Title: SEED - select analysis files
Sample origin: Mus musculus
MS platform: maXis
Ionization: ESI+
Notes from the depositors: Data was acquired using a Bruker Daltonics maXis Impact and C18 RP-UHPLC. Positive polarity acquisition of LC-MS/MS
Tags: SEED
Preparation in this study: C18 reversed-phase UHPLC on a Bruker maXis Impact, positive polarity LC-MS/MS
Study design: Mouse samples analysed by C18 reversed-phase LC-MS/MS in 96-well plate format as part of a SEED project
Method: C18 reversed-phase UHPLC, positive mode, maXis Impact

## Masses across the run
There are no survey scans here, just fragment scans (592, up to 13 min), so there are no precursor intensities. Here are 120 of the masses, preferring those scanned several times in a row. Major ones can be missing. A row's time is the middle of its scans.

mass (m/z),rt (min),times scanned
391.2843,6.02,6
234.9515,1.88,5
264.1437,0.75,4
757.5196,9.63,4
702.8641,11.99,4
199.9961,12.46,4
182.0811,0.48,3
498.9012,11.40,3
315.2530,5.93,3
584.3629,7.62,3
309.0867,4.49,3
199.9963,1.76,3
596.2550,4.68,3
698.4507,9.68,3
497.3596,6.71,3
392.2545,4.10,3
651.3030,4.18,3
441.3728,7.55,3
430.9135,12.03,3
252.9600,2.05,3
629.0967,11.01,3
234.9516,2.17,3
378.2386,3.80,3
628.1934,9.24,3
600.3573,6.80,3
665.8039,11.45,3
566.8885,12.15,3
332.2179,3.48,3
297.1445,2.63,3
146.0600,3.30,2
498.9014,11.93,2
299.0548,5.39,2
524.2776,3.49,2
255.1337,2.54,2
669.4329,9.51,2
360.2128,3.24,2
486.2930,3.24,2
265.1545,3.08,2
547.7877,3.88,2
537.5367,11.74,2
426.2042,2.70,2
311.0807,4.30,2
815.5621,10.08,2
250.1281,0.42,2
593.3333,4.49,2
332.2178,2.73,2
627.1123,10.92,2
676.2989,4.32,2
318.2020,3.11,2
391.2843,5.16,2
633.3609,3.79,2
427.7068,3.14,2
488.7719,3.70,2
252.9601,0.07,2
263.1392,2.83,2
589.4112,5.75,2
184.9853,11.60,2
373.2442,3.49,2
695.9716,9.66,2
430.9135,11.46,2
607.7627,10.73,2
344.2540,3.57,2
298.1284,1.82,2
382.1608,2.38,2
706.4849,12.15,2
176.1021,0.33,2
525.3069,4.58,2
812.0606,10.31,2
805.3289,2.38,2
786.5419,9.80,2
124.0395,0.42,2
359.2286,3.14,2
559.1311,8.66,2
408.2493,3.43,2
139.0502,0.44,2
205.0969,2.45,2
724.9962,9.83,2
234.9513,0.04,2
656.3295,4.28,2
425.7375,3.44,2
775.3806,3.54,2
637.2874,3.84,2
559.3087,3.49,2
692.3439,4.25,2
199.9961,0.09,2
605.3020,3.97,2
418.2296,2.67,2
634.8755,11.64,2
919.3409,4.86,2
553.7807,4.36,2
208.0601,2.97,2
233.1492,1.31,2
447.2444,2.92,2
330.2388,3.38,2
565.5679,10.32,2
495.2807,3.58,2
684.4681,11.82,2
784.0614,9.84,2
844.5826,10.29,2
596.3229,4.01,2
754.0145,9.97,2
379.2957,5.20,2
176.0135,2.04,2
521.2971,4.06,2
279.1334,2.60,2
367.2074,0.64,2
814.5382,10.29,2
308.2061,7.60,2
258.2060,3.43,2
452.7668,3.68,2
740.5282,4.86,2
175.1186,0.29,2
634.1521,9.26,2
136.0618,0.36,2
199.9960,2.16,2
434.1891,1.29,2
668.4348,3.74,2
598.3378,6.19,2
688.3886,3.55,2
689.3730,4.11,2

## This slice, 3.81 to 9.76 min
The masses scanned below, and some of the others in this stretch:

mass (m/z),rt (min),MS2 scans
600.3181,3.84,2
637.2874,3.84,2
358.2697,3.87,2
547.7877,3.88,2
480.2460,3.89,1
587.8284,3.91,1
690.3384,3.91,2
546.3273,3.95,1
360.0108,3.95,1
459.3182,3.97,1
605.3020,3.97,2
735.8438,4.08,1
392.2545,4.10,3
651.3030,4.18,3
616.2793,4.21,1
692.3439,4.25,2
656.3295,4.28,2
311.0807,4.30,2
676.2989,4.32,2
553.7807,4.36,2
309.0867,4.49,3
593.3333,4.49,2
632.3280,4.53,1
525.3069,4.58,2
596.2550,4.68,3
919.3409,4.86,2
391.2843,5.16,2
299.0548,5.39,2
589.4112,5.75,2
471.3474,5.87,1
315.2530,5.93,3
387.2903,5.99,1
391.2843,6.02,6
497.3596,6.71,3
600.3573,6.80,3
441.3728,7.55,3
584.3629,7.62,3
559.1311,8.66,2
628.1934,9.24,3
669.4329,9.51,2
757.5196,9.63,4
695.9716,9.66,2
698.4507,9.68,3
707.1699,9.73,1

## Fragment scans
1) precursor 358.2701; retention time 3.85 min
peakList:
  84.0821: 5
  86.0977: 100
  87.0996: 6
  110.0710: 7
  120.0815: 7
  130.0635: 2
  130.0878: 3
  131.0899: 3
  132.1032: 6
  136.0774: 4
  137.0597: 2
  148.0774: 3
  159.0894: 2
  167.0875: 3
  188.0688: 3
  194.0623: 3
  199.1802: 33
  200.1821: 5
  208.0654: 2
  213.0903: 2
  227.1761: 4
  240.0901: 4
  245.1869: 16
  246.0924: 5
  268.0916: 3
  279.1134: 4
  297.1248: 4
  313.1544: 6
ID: Ion formula C18H36N3O4+; adduct and structure open. This scan alone may not settle the call.

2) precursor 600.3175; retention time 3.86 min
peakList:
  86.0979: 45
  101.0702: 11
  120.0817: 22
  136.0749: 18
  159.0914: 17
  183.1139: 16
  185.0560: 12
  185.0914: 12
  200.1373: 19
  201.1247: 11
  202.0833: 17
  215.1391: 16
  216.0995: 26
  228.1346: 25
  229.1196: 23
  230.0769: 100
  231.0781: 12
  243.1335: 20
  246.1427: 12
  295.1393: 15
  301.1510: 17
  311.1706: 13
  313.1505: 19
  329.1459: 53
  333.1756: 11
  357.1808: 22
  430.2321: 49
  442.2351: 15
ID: Low-mass fragments fit 159.0914 C10H11N2+. Commonly read as 159.0914 (tryptophan immonium), though other structures fit.

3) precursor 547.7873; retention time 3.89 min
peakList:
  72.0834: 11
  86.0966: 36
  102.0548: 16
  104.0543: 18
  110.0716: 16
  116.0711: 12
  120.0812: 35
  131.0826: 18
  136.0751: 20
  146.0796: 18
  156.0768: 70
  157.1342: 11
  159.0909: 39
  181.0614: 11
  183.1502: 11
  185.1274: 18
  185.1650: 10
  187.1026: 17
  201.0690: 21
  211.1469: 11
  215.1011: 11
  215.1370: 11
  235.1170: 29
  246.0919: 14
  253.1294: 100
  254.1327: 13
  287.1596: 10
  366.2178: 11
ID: Low-mass fragments fit 156.0768 C6H10N3O2+, 116.0711 C5H10NO2+, 110.0716 C5H8N3+, 102.0548 C4H8NO2+, 86.0966 C5H12N+. Commonly read as 110.0716 (histidine immonium), 86.0966 (leucine or isoleucine immonium), though other structures fit.

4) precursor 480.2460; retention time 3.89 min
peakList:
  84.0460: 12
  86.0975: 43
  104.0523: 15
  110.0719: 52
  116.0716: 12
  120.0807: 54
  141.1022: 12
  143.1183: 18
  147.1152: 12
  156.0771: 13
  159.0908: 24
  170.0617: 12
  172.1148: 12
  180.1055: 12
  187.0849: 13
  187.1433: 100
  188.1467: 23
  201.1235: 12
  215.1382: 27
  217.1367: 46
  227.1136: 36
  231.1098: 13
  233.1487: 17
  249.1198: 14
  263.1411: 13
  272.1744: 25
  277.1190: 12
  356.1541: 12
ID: Low-mass fragments fit 156.0771 C6H10N3O2+, 143.1183 C7H15N2O+, 141.1022 C7H13N2O+.

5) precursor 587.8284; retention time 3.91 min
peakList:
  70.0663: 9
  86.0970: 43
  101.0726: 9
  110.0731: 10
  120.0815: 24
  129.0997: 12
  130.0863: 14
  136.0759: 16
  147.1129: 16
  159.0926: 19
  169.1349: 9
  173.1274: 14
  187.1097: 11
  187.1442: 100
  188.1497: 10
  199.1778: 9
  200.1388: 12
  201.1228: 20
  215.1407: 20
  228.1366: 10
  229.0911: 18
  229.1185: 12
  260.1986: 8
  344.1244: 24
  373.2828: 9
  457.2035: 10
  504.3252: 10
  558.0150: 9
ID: Low-mass fragments fit 147.1129 C6H15N2O2+, 136.0759 C8H10NO+, 130.0863 C6H12NO2+, 86.0970 C5H12N+. Commonly read as 136.0759 (tyrosine immonium), though other structures fit.

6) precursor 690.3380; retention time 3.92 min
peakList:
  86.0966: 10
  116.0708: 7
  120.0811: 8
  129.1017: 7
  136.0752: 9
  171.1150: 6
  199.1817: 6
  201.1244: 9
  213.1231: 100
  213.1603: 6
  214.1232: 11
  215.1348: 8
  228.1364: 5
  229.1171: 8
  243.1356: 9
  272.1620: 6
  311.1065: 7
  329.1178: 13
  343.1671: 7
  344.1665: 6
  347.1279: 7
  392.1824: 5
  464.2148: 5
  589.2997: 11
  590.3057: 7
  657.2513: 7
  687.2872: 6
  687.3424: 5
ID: Ion formula probably C38H48N3O9+.
Possible structures for C38H47N3O9 [M+H]+ (probability):
  23% O=C(NCCO)C1CCCN1C(=O)C12CC3OC(=O)C1N(Cc1ccc(C=CC4CCC5OC5C4)cc1)OC2C1OC(C2CC2)(C2CC2)OC31
  11% O=C(NCCO)C1CCCN1C(=O)C12CC3OC(=O)C1N(Cc1cccc(C=CC4CCC5OC5C4)c1)OC2C1OC(C2CC2)(C2CC2)OC31
  66% none of these
Peak assignments:
  m/z 86.0966 C5H12N+
  m/z 116.0708 C5H10NO2+
  m/z 129.1017 C6H13N2O+
  m/z 136.0752 C8H10NO+
  m/z 213.1231 C10H17N2O3+
  m/z 213.1603 C11H21N2O2+
  m/z 214.1232 C14H16NO+
  m/z 311.1065 C22H15O2+
  m/z 329.1178 C22H17O3+
  m/z 344.1665 C11H26N3O9+
  m/z 347.1279 C22H19O4+
  m/z 392.1824 C19H26N3O6+
  m/z 589.2997 C30H43N3O9+•
  m/z 590.3057 C30H44N3O9+

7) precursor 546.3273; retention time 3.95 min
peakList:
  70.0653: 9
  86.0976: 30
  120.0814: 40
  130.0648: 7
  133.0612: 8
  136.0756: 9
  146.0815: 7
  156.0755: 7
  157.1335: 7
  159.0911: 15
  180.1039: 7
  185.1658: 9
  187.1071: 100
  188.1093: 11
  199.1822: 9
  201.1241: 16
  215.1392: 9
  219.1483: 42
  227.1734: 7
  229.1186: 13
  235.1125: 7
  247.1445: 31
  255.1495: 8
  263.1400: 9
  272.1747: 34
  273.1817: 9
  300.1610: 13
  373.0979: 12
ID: Ion formula probably C28H44N5O6+. The call may need more than this one scan.
Peak assignments:
  m/z 70.0653 C4H8N+
  m/z 130.0648 C9H8N+
  m/z 133.0612 C4H9N2O3+
  m/z 136.0756 C8H10NO+
  m/z 146.0815 C6H12NO3+
  m/z 157.1335 C8H17N2O+
  m/z 159.0911 C10H11N2+
  m/z 185.1658 C10H21N2O+
  m/z 187.1071 C8H15N2O3+
  m/z 201.1241 C9H17N2O3+
  m/z 215.1392 C10H19N2O3+
  m/z 219.1483 C13H19N2O+
  m/z 229.1186 C10H17N2O4+
  m/z 235.1125 C17H15O+
  m/z 247.1445 C14H19N2O2+
  m/z 255.1495 C16H19N2O+
  m/z 263.1400 C14H19N2O3+
  m/z 272.1747 C16H22N3O+
  m/z 273.1817 C13H25N2O4+
  m/z 300.1610 C21H20N2+•

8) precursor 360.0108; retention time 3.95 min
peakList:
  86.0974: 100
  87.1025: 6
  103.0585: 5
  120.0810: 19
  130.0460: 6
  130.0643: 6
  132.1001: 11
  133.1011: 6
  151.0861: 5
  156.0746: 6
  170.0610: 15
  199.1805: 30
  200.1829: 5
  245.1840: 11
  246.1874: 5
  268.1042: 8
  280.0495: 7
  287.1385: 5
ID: Low-mass fragments fit 133.1011 C10H13+.

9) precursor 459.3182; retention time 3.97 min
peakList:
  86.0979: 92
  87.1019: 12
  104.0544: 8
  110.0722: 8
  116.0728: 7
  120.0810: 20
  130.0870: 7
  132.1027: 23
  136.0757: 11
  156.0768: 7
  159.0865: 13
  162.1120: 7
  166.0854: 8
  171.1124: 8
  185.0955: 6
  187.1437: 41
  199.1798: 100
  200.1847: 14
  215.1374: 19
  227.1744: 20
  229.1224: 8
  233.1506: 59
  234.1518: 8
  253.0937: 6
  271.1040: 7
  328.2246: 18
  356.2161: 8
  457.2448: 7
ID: Ion C22H43N4O6+, likely [M+H]+ of C22H42N4O6; structure open.

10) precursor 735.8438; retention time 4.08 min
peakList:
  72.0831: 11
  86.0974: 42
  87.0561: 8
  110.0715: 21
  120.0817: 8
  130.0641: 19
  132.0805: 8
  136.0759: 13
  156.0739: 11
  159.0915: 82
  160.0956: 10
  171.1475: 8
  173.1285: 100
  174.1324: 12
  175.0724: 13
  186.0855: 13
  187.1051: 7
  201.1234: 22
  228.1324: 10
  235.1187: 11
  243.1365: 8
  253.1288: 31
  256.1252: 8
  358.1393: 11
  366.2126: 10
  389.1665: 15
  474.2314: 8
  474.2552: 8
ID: Low-mass fragments fit 173.1285 C8H17N2O2+, 159.0915 C10H11N2+, 136.0759 C8H10NO+, 132.0805 C9H10N+, 110.0715 C5H8N3+. Commonly read as 159.0915 (tryptophan immonium), 110.0715 (histidine immonium), though other structures fit.

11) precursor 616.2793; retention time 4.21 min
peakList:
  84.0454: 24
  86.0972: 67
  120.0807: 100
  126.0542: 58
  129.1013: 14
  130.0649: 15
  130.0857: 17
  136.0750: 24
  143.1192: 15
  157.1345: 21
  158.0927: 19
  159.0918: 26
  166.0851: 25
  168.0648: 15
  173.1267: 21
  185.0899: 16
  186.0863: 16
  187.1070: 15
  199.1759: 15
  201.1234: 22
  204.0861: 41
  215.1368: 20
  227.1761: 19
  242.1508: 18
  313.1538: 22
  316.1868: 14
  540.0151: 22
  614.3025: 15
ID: Low-mass fragments fit 159.0918 C10H11N2+, 158.0927 C6H12N3O2+, 130.0649 C9H8N+. Commonly read as 159.0918 (tryptophan immonium), 130.0649 (indole methylene), though other structures fit.

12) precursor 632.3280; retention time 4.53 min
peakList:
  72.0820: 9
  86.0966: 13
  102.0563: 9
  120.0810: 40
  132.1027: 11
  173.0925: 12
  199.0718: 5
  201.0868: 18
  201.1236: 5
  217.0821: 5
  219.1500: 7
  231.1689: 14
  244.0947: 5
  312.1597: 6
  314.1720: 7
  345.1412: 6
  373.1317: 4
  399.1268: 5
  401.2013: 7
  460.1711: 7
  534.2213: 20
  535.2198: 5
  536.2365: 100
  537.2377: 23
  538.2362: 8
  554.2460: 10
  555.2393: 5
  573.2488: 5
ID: Low-mass fragments fit 173.0925 C7H13N2O3+, 86.0966 C5H12N+.

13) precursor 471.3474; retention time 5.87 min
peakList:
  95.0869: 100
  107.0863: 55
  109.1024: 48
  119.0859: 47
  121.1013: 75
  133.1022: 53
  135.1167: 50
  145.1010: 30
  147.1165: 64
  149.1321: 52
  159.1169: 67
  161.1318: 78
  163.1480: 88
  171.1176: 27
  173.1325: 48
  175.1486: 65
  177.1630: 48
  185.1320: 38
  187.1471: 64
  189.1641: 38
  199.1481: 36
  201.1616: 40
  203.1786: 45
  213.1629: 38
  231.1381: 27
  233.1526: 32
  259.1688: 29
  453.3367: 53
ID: Ion C30H47O4+, likely [M+H]+ of C30H46O4; structure open.
Peak assignments:
  m/z 107.0863 C8H11+
  m/z 119.0859 C9H11+
  m/z 121.1013 C9H13+
  m/z 135.1167 C10H15+
  m/z 145.1010 C11H13+
  m/z 147.1165 C11H15+
  m/z 149.1321 C11H17+
  m/z 159.1169 C12H15+
  m/z 161.1318 C12H17+
  m/z 163.1480 C12H19+
  m/z 171.1176 C13H15+
  m/z 173.1325 C13H17+
  m/z 175.1486 C13H19+
  m/z 177.1630 C13H21+
  m/z 185.1320 C14H17+
  m/z 189.1641 C14H21+
  m/z 199.1481 C15H19+
  m/z 203.1786 C15H23+
  m/z 213.1629 C16H21+
  m/z 231.1381 C15H19O2+
  m/z 259.1688 C17H23O2+
  m/z 453.3367 C30H45O3+

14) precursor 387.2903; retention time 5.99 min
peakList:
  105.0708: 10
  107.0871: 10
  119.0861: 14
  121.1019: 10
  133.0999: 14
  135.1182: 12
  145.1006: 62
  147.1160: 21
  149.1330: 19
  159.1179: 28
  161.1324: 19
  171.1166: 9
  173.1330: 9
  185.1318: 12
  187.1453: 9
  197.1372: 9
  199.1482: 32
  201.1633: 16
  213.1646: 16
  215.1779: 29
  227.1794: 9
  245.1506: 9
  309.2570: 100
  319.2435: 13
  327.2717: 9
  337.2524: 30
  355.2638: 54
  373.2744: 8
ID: Ion formula C25H39O3+; adduct and structure open.
Peak assignments:
  m/z 105.0708 C8H9+
  m/z 119.0861 C9H11+
  m/z 121.1019 C9H13+
  m/z 145.1006 C11H13+
  m/z 147.1160 C11H15+
  m/z 149.1330 C11H17+
  m/z 161.1324 C12H17+
  m/z 171.1166 C13H15+
  m/z 173.1330 C13H17+
  m/z 185.1318 C14H17+
  m/z 199.1482 C15H19+
  m/z 201.1633 C15H21+
  m/z 213.1646 C16H21+
  m/z 227.1794 C17H23+
  m/z 309.2570 C23H33+
  m/z 337.2524 C24H33O+
  m/z 355.2638 C24H35O2+
  m/z 373.2744 C24H37O3+

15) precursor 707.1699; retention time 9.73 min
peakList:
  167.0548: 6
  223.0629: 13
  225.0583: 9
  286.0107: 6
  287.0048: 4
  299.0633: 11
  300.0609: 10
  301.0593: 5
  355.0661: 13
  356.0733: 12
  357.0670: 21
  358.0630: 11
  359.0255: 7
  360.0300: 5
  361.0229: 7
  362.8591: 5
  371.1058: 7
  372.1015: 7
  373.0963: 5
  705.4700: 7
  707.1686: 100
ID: Likely siloxane background ion. This scan alone may not settle the call.

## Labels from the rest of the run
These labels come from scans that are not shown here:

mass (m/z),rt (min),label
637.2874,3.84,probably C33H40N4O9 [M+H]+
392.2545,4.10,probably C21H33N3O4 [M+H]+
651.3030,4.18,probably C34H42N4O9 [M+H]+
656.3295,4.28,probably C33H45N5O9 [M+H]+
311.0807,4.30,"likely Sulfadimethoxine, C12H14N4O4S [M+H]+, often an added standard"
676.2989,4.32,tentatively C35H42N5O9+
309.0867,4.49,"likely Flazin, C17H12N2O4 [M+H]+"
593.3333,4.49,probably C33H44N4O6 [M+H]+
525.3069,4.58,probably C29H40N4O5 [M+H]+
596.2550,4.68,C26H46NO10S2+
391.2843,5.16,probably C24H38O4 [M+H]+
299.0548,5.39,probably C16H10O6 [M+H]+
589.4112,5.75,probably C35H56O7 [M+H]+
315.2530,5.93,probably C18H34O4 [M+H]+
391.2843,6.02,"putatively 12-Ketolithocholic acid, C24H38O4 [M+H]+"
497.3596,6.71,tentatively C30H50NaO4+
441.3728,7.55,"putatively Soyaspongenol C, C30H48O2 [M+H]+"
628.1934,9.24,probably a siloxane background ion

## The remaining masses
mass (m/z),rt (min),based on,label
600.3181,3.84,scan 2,no label
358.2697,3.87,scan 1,probably C18H36N3O4+
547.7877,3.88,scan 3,no label
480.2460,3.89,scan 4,no label
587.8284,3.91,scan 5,no label
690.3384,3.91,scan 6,tentatively C38H48N3O9+
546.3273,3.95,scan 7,tentatively C28H44N5O6+
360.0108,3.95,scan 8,no label
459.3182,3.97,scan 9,probably C22H42N4O6 [M+H]+
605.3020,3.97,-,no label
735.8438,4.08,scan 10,no label
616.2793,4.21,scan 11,no label
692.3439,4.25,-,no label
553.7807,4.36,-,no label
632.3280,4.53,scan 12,no label
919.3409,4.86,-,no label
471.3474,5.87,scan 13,probably C30H46O4 [M+H]+
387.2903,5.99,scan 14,C25H39O3+
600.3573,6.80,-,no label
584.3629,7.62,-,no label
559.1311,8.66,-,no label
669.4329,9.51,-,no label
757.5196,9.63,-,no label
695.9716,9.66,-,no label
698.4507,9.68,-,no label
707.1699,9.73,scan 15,probably a siloxane background ion